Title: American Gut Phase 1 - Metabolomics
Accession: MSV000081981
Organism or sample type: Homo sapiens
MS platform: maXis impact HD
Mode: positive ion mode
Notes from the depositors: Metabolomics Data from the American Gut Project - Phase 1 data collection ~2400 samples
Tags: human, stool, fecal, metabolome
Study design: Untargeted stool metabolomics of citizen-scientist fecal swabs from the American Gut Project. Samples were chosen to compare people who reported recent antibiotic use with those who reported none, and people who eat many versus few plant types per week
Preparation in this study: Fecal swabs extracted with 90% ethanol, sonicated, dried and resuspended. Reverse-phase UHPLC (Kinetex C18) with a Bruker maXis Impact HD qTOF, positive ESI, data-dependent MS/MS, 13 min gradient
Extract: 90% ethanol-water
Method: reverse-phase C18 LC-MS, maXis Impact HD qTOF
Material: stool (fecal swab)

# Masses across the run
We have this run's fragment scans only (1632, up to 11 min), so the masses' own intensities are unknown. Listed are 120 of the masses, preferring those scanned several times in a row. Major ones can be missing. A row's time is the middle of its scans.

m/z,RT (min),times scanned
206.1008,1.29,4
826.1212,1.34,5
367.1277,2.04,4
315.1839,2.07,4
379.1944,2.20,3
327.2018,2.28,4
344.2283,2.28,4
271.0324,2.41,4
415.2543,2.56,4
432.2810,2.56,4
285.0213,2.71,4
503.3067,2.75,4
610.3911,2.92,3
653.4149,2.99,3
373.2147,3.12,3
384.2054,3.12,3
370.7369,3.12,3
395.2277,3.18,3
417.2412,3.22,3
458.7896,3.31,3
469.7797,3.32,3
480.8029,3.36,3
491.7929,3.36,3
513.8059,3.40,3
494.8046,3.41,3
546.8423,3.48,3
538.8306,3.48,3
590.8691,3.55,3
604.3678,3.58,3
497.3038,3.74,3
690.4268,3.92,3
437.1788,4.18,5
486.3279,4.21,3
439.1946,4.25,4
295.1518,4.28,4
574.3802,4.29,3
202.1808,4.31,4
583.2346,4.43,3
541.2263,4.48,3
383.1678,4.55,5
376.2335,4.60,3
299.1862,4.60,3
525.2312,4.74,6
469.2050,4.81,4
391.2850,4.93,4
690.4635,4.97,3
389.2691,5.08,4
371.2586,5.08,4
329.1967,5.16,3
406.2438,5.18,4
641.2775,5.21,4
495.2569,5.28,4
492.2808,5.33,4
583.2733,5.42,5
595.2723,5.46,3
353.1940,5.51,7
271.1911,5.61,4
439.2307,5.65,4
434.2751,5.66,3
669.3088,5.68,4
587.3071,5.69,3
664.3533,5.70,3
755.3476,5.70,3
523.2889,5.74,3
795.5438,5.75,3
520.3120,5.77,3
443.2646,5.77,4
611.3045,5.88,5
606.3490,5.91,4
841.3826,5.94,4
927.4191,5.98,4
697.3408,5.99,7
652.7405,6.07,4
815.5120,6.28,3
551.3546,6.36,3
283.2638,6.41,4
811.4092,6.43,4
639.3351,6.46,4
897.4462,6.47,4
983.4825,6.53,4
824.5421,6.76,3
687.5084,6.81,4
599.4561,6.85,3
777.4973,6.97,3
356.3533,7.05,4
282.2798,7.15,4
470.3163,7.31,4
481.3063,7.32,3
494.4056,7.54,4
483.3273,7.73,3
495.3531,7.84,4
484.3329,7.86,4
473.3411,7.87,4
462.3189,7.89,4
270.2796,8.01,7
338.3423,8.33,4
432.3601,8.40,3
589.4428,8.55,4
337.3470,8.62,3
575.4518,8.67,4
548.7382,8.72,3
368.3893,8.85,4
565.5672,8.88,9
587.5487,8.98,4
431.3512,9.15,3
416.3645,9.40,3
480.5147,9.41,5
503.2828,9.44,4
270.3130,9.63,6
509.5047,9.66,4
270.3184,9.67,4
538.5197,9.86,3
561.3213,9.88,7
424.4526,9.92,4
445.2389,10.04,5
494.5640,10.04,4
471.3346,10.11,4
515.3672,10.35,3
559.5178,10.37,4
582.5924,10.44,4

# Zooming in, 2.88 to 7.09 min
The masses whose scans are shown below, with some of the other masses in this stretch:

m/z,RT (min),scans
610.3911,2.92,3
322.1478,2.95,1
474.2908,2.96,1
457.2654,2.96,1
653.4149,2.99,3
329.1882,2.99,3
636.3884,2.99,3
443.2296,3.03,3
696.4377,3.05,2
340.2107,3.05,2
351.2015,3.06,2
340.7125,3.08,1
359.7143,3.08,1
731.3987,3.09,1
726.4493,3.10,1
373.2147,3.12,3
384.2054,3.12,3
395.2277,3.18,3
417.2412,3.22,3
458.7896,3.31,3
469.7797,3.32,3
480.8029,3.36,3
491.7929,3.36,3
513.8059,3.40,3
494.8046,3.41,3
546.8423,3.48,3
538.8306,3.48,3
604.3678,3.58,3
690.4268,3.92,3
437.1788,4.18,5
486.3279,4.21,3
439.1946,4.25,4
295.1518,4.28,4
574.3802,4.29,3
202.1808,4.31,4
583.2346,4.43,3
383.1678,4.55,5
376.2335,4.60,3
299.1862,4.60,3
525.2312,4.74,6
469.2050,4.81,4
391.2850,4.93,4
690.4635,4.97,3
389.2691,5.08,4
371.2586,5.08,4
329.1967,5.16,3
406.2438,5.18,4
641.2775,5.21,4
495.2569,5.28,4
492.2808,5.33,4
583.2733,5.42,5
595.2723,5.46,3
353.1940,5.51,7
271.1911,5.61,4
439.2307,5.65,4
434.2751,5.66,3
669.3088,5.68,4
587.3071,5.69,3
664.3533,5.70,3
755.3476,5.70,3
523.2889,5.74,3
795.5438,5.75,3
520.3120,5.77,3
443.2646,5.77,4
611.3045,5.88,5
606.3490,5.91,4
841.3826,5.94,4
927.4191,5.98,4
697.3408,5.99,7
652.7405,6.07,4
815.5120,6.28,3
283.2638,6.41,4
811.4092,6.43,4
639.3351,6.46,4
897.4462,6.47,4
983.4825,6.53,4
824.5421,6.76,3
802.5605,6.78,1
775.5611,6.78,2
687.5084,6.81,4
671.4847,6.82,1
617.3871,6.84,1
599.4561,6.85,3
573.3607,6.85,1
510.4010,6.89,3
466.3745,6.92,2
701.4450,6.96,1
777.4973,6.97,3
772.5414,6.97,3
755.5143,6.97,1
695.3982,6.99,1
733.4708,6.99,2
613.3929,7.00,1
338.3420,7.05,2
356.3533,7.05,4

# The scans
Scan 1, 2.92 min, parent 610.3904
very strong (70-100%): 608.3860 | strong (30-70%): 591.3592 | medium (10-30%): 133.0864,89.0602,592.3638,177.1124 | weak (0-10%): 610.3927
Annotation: Low-mass fragments fit 89.0602 C4H9O2+. Possible markers: 89.0602 (polyethylene glycol unit).

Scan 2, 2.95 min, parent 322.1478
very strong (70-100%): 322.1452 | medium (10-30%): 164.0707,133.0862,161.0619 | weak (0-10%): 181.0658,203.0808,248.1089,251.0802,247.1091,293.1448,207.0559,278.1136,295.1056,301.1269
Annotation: No annotation.

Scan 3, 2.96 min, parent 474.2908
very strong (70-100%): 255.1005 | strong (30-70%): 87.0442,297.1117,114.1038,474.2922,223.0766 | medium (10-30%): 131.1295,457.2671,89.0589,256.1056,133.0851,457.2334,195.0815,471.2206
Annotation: Ion formula C20H44NO11+; adduct and structure open. This scan alone may not settle the call.
Peak formulas, by exact mass:
- 87.0442 C4H7O2+
- 89.0589 C4H9O2+
- 255.1005 C16H15O3+
- 474.2922 C20H44NO11+ (precursor)

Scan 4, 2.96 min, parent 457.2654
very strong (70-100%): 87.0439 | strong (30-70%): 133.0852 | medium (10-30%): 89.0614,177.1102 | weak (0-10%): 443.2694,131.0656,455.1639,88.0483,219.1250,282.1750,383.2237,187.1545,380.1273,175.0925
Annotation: Best ion formula, uncertain: C20H41O11+.
Candidates for C20H40O11 [M+H]+, with the chance of each:
- COC(=O)CCOCCOCCOCCOCCOCCOCCOCCOCCO (7%)
- CC(=O)OCCOCCOCCOCCOCCOCCOCCOCCOCCO (in silico) (5%)
- none of these (88%)
Peak formulas, by exact mass:
- 87.0439 C4H7O2+

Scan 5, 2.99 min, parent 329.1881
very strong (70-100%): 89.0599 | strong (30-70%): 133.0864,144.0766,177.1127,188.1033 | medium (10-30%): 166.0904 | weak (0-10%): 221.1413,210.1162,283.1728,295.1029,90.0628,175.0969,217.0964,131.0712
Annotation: Low-mass fragments fit 89.0599 C4H9O2+. Possible markers: 89.0599 (polyethylene glycol unit).

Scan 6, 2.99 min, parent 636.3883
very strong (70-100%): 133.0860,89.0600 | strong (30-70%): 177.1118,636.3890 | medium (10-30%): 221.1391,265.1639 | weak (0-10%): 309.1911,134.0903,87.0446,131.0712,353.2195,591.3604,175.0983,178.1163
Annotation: Low-mass fragments fit 89.0600 C4H9O2+, 87.0446 C4H7O2+. Possible markers: 89.0600 (polyethylene glycol unit).

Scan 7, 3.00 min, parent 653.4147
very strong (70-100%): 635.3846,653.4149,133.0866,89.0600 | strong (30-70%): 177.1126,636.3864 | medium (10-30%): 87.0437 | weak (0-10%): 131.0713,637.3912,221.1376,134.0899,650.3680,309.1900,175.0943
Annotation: Low-mass fragments fit 89.0600 C4H9O2+, 87.0437 C4H7O2+. Possible markers: 89.0600 (polyethylene glycol unit).

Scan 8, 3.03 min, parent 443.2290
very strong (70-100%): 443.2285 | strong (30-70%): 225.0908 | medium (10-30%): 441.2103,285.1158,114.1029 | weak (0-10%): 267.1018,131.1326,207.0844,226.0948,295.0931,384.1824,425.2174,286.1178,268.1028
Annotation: C23H31N4O5+; most likely C23H30N4O5 as [M+H]+. No structure assigned.
Peak formulas, by exact mass:
- 114.1029 C5H12N3+
- 225.0908 C15H13O2+
- 267.1018 C17H15O3+
- 285.1158 C20H15NO+•
- 425.2174 C23H29N4O4+
- 443.2285 C23H31N4O5+ (precursor)

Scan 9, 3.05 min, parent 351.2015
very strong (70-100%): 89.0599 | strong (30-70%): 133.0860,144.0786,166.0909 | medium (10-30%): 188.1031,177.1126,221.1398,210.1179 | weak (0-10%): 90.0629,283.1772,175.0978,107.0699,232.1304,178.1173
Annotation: Best ion formula, uncertain: C16H31O8+. Another ion of the same compound would help confirm this.
Peak formulas, by exact mass:
- 89.0599 C4H9O2+
- 107.0699 C4H11O3+
- 177.1126 C8H17O4+

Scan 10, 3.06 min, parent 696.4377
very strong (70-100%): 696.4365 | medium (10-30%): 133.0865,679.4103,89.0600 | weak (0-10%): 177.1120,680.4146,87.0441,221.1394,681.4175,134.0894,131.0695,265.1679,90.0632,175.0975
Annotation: [M+NH4]+ of C30H62O16, probably HO-PEG15-OH, OCCOCCOCCOCCOCCOCCOCCOCCOCCOCCOCCOCCOCCOCCOCCO.
Candidates for C30H62O16 [M+NH4]+, with the chance of each:
- HO-PEG15-OH, OCCOCCOCCOCCOCCOCCOCCOCCOCCOCCOCCOCCOCCOCCOCCO (76%)
- none of these (24%)
Peak formulas, by exact mass:
- 87.0441 C4H7O2+
- 89.0600 C4H9O2+
- 131.0695 C6H11O3+
- 177.1120 C8H17O4+
- 221.1394 C13H19NO2+•
- 679.4103 C30H63O16+
- 696.4365 C30H66NO16+ (precursor)

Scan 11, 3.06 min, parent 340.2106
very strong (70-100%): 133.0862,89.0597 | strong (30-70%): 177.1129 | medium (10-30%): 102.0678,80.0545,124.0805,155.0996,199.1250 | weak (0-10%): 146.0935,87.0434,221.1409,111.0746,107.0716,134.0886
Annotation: Low-mass fragments fit 89.0597 C4H9O2+, 87.0434 C4H7O2+. Possible markers: 89.0597 (polyethylene glycol unit).

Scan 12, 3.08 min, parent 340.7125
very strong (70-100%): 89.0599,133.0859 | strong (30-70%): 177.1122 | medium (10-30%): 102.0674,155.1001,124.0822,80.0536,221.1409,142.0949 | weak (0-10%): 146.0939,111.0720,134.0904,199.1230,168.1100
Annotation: Low-mass fragments fit 89.0599 C4H9O2+. Possible markers: 89.0599 (polyethylene glycol unit).

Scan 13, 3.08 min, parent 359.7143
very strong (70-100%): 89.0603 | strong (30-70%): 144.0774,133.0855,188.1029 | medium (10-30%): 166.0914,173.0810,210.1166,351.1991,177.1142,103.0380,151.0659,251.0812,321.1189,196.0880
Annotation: Low-mass fragments fit 103.0380 C4H7O3+, 89.0603 C4H9O2+. Possible markers: 89.0603 (polyethylene glycol unit).

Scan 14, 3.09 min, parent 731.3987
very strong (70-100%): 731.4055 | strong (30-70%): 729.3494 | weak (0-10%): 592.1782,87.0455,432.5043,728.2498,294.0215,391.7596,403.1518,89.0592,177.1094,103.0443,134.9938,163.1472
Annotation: Best ion formula, uncertain: C31H64NaO17+. Another ion of the same compound would help confirm this.

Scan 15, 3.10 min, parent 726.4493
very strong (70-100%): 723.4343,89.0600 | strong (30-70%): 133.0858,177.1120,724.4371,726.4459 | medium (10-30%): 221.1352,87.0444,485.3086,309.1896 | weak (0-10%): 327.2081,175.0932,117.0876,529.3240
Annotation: C31H68NO17+; most likely C31H64O17 as [M+NH4]+. No structure assigned.
Peak formulas, by exact mass:
- 87.0444 C4H7O2+
- 89.0600 C4H9O2+
- 177.1120 C8H17O4+
- 309.1896 C14H29O7+
- 327.2081 C25H27+
- 726.4459 C31H68NO17+ (precursor)

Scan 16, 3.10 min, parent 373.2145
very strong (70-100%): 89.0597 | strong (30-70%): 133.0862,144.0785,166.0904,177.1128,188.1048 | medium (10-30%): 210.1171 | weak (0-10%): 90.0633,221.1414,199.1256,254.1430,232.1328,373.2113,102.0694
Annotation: Likely magnesium adduct ion: MgC11H33N4O8+.

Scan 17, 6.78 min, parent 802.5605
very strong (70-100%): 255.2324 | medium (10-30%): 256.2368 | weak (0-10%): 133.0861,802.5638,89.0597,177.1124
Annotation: Low-mass fragments fit 89.0597 C4H9O2+.

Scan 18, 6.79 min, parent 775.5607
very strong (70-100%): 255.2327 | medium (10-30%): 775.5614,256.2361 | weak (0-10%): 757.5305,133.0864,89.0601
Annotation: Best ion formula, uncertain: C39H81O14+. The selected precursor is its M+2 isotope peak.

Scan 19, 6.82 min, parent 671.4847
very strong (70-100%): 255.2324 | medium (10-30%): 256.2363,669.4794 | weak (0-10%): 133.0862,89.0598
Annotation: Best ion formula, uncertain: C36H72KO8+.
Candidates for C36H72O8 [M+K]+, with the chance of each:
- CCCCCCCCCCCCCC(=O)OCCOCCOCCOCCOCCOCCOCCCCCCCCCC (in silico) (17%)
- none of these (83%)
Peak formulas, by exact mass:
- 255.2324 C16H31O2+

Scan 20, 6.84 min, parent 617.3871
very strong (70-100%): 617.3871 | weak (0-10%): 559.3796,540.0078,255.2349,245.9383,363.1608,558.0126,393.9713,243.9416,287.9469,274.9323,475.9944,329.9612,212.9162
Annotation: Best ion formula, uncertain: C30H58NaO11+. This scan alone may not settle the call.

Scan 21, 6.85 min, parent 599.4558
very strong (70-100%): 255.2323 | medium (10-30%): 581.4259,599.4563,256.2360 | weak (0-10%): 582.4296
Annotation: Best ion formula, uncertain: C31H65O10+. The selected precursor is its M+2 isotope peak.

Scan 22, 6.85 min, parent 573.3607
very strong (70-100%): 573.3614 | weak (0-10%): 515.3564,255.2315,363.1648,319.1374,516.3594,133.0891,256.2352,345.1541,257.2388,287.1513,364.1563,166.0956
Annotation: C28H54NaO10+; most likely C28H54O10 as [M+Na]+. No structure assigned. This scan alone may not settle the call.
Candidates for C28H54O10 [M+Na]+, with the chance of each:
- CCCCCCCCCCCCCC(=O)OCCOCCOCCOCCOCCOCCOCC(=O)O (in silico) (19%)
- none of these (81%)
Peak formulas, by exact mass:
- 255.2315 C16H31O2+
- 363.1648 C16H27O9+
- 573.3614 C28H54NaO10+ (precursor)

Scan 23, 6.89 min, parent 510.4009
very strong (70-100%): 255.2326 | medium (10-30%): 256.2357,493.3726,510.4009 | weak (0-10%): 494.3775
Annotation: [M+NH4]+ of C26H52O8; a weak lead is CCCCCCCCCCCCCC(=O)OCCOCCOCCOCCOCCOCCO or something close to it.
Peak formulas, by exact mass:
- 255.2326 C16H31O2+
- 493.3726 C26H53O8+
- 510.4009 C26H56NO8+ (precursor)

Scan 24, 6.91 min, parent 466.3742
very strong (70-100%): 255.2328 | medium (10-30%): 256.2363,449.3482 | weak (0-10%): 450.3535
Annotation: [M+NH4]+ of C24H48O7; a weak lead is CCCCCCCCCCCCCC(=O)OCCOCCOCCOCCOCCO or something close to it.
Peak formulas, by exact mass:
- 255.2328 C16H31O2+
- 449.3482 C24H49O7+

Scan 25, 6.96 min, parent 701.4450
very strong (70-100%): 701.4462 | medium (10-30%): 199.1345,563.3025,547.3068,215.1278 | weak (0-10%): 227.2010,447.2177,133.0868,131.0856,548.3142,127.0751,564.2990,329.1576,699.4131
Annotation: Best ion formula, uncertain: C35H66NaO12+. Another ion of the same compound would help confirm this.
Peak formulas, by exact mass:
- 127.0751 C7H11O2+
- 131.0856 C10H11+
- 215.1278 C11H19O4+
- 227.2010 C14H27O2+
- 447.2177 C19H36NaO10+
- 701.4462 C35H66NaO12+ (precursor)

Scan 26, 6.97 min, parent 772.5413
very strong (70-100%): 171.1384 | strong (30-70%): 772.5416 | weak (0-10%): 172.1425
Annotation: [M+NH4]+ of C38H74O14, probably CCCCCCCC(=O)OCCOCCOCCOCCOCCOCCOCCOCCOCCOCCOCCOC(=O)CCCCCCC.
Candidates for C38H74O14 [M+NH4]+, with the chance of each:
- CCCCCCCC(=O)OCCOCCOCCOCCOCCOCCOCCOCCOCCOCCOCCOC(=O)CCCCCCC (72%)
- CCCCCCCC(=O)OCCOCCOCCOCCOCCOCCOCCOCCOCCOCCOCCOC(=O)C(CC)CCCC (6%)
- CCCCC(CC)C(=O)OCCOCCOCCOCCOCCOCCOCCOCCOCCOCCOCCOC(=O)C(CC)CCCC (4%)
- none of these (18%)
Peak formulas, by exact mass:
- 171.1384 C10H19O2+
- 772.5416 C38H78NO14+ (precursor)

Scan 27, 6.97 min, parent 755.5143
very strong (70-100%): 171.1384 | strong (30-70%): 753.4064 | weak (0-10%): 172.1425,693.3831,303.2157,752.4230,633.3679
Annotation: Appears at about the same time as scan 26, and together they fit one molecule, C38H74O14, as [M+NH4]+ there and [M+H]+ here. [M+H]+ of C38H74O14; a weak lead is CCCCCCCC(=O)OCCOCCOCCOCCOCCOCCOCCOCCOCCOCCOCCOC(=O)CCCCCCC or something close to it.
Candidates for C38H74O14 [M+H]+, with the chance of each:
- CCCCC(CC)C(=O)OCCOCCOCCOCCOCCOCCOCCOCCOCCOCCOCCOC(=O)C(CC)CCCC (26%)
- CCCCCCCC(=O)OCCOCCOCCOCCOCCOCCOCCOCCOCCOCCOCCOC(=O)CCCCCCC (26%)
- CCCCCCCC(=O)OCCOCCOCCOCCOCCOCCOCCOCCOCCOCCOCCOC(=O)C(CC)CCCC (6%)
- CC(C)CCCCC(=O)OCCOCCOCCOCCOCCOCCOCCOCCOCCOCCOCCOC(=O)CCCCC(C)C (4%)
- none of these (38%)
Peak formulas, by exact mass:
- 171.1384 C10H19O2+
- 303.2157 C16H31O5+

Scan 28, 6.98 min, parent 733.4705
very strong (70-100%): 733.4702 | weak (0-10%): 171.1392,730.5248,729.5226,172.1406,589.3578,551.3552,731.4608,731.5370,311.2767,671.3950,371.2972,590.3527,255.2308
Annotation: C36H70NaO13+; most likely C36H70O13 as [M+Na]+. No structure assigned.

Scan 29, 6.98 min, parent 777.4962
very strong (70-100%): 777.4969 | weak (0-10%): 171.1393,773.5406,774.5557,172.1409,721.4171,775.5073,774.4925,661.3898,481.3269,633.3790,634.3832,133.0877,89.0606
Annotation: Comes out with scan 26, and together they fit one molecule, C38H74O14, as [M+NH4]+ there and [M+Na]+ here. That would make the ion C38H74NaO14+.

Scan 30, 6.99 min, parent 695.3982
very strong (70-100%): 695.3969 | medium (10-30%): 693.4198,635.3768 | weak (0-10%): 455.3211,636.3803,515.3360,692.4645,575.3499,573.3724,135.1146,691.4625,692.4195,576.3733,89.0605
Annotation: Best ion formula, uncertain: C35H60NaO12+.

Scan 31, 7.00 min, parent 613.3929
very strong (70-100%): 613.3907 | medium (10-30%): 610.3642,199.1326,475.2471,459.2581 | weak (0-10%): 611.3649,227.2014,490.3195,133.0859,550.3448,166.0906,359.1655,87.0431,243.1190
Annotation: Low-mass fragments fit 87.0431 C4H7O2+.

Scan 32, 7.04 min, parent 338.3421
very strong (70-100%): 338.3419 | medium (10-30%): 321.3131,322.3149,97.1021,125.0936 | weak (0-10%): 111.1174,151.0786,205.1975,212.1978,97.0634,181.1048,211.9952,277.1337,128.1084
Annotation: Likely the lipid FA 22:1 amide (C22H43NO, [M+H]+).

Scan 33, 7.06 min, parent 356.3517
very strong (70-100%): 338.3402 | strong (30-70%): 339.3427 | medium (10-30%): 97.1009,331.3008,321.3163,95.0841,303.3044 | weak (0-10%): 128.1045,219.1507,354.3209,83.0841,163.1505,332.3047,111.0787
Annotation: C22H46NO2+; most likely C22H45NO2 as [M+H]+. No structure assigned.
Peak formulas, by exact mass:
- 97.1009 C7H13+
- 303.3044 C22H39+
- 321.3163 C22H41O+
- 338.3402 C22H44NO+

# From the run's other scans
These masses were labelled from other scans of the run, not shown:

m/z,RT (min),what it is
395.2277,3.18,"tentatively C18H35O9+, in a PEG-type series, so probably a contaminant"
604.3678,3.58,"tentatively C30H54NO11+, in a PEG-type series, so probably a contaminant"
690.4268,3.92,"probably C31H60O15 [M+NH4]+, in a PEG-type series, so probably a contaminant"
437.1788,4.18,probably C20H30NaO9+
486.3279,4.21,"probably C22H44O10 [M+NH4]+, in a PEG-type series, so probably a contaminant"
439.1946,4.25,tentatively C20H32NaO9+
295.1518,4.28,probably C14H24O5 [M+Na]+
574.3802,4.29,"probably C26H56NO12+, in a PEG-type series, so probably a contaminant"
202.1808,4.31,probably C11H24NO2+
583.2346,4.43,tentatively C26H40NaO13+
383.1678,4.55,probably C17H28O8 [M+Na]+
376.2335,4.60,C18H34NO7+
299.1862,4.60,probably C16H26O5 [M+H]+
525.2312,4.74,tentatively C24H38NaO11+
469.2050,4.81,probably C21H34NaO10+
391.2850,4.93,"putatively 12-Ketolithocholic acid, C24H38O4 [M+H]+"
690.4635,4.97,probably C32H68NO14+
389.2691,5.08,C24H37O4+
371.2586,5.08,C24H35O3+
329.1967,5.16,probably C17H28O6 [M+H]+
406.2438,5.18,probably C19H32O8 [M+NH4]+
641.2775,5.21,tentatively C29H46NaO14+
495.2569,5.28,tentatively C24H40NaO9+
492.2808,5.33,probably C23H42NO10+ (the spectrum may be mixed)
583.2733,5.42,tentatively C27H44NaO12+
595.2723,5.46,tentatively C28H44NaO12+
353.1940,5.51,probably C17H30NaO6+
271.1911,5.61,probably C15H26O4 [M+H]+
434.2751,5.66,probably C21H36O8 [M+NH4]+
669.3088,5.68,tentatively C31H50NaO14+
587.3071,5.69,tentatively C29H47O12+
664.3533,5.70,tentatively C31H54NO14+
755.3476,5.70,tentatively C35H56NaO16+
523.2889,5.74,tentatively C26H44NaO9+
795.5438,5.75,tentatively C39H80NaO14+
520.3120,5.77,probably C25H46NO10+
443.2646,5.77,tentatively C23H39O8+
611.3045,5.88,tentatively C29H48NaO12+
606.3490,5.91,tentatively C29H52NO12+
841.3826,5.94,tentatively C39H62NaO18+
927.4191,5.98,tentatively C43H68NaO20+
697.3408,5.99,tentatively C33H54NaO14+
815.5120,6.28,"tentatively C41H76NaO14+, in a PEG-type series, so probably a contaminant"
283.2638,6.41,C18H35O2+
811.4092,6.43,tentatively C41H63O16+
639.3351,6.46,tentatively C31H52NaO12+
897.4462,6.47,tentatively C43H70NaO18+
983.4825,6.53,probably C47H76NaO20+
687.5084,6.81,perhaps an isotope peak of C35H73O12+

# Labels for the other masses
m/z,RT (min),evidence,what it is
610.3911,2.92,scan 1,unknown
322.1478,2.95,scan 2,unknown
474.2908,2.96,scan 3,probably C20H44NO11+
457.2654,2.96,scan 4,tentatively C20H41O11+
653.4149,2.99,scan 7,unknown
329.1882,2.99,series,"likely an ethoxylated polymer, one of a series 44.026 Da apart in neutral mass"
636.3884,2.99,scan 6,unknown
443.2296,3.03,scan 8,probably C23H30N4O5 [M+H]+
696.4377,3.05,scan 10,"likely HO-PEG15-OH, C30H62O16 [M+NH4]+, usually a lab contaminant"
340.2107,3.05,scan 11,unknown
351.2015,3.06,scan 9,"tentatively C16H31O8+, in a PEG-type series, so probably a contaminant"
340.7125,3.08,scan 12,unknown
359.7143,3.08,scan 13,unknown
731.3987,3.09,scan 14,tentatively C31H64NaO17+
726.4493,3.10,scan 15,probably C31H64O17 [M+NH4]+
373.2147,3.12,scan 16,"probably a magnesium adduct ion, in a PEG-type series, so probably a contaminant"
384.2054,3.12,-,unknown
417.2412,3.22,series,"likely an ethoxylated polymer, one of a series 44.026 Da apart in neutral mass"
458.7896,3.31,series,"likely an ethoxylated polymer, one of a series 44.026 Da apart in neutral mass"
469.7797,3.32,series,"likely an ethoxylated polymer, one of a series 44.026 Da apart in neutral mass"
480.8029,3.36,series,"likely an ethoxylated polymer, one of a series 44.026 Da apart in neutral mass"
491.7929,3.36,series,"likely an ethoxylated polymer, one of a series 44.026 Da apart in neutral mass"
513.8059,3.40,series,"likely an ethoxylated polymer, one of a series 44.026 Da apart in neutral mass"
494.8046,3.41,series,"likely an ethoxylated polymer, one of a series 44.026 Da apart in neutral mass"
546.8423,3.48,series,"likely an ethoxylated polymer, one of a series 44.026 Da apart in neutral mass"
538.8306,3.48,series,"likely an ethoxylated polymer, one of a series 44.026 Da apart in neutral mass"
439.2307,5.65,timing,probably [M+Na]+ of the molecule that gives 434.2751 (C21H36O8)
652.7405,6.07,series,"likely an ethoxylated polymer, one of a series 44.026 Da apart in neutral mass"
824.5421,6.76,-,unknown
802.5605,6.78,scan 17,unknown
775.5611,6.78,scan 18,perhaps an isotope peak of C39H81O14+
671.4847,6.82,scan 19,tentatively C36H72KO8+
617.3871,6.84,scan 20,tentatively C30H58NaO11+
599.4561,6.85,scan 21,perhaps an isotope peak of C31H65O10+
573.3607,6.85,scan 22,probably C28H54O10 [M+Na]+
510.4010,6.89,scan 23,"tentatively CCCCCCCCCCCCCC(=O)OCCOCCOCCOCCOCCOCCO or an isomer, C26H52O8 [M+NH4]+, usually a lab contaminant"
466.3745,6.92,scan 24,"tentatively CCCCCCCCCCCCCC(=O)OCCOCCOCCOCCOCCO or an isomer, C24H48O7 [M+NH4]+, usually a lab contaminant"
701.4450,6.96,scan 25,tentatively C35H66NaO12+
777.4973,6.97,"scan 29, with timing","probably [M+Na]+ of the molecule that gives 772.5414 (C38H74O14), usually a lab contaminant"
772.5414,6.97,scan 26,"likely CCCCCCCC(=O)OCCOCCOCCOCCOCCOCCOCCOCCOCCOCCOCCOC(=O)CCCCCCC, C38H74O14 [M+NH4]+, usually a lab contaminant"
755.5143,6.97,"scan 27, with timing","probably [M+H]+ of the molecule that gives 772.5414 (C38H74O14), usually a lab contaminant"
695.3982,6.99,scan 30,tentatively C35H60NaO12+
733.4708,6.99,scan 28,probably C36H70O13 [M+Na]+
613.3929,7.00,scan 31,unknown
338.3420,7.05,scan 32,"likely FA 22:1 amide, C22H43NO [M+H]+, usually a lab contaminant"
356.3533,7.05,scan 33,probably C22H45NO2 [M+H]+

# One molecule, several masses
- At 5.66 min, 2 masses probably come from one molecule, C21H36O8: 434.2751 [M+NH4]+ and 439.2307 [M+Na]+.
- At 6.97 min, 3 masses probably come from one molecule, likely CCCCCCCC(=O)OCCOCCOCCOCCOCCOCCOCCOCCOCCOCCOCCOC(=O)CCCCCCC (C38H74O14), usually a lab contaminant: 772.5414 [M+NH4]+, 755.5143 [M+H]+ and 777.4973 [M+Na]+.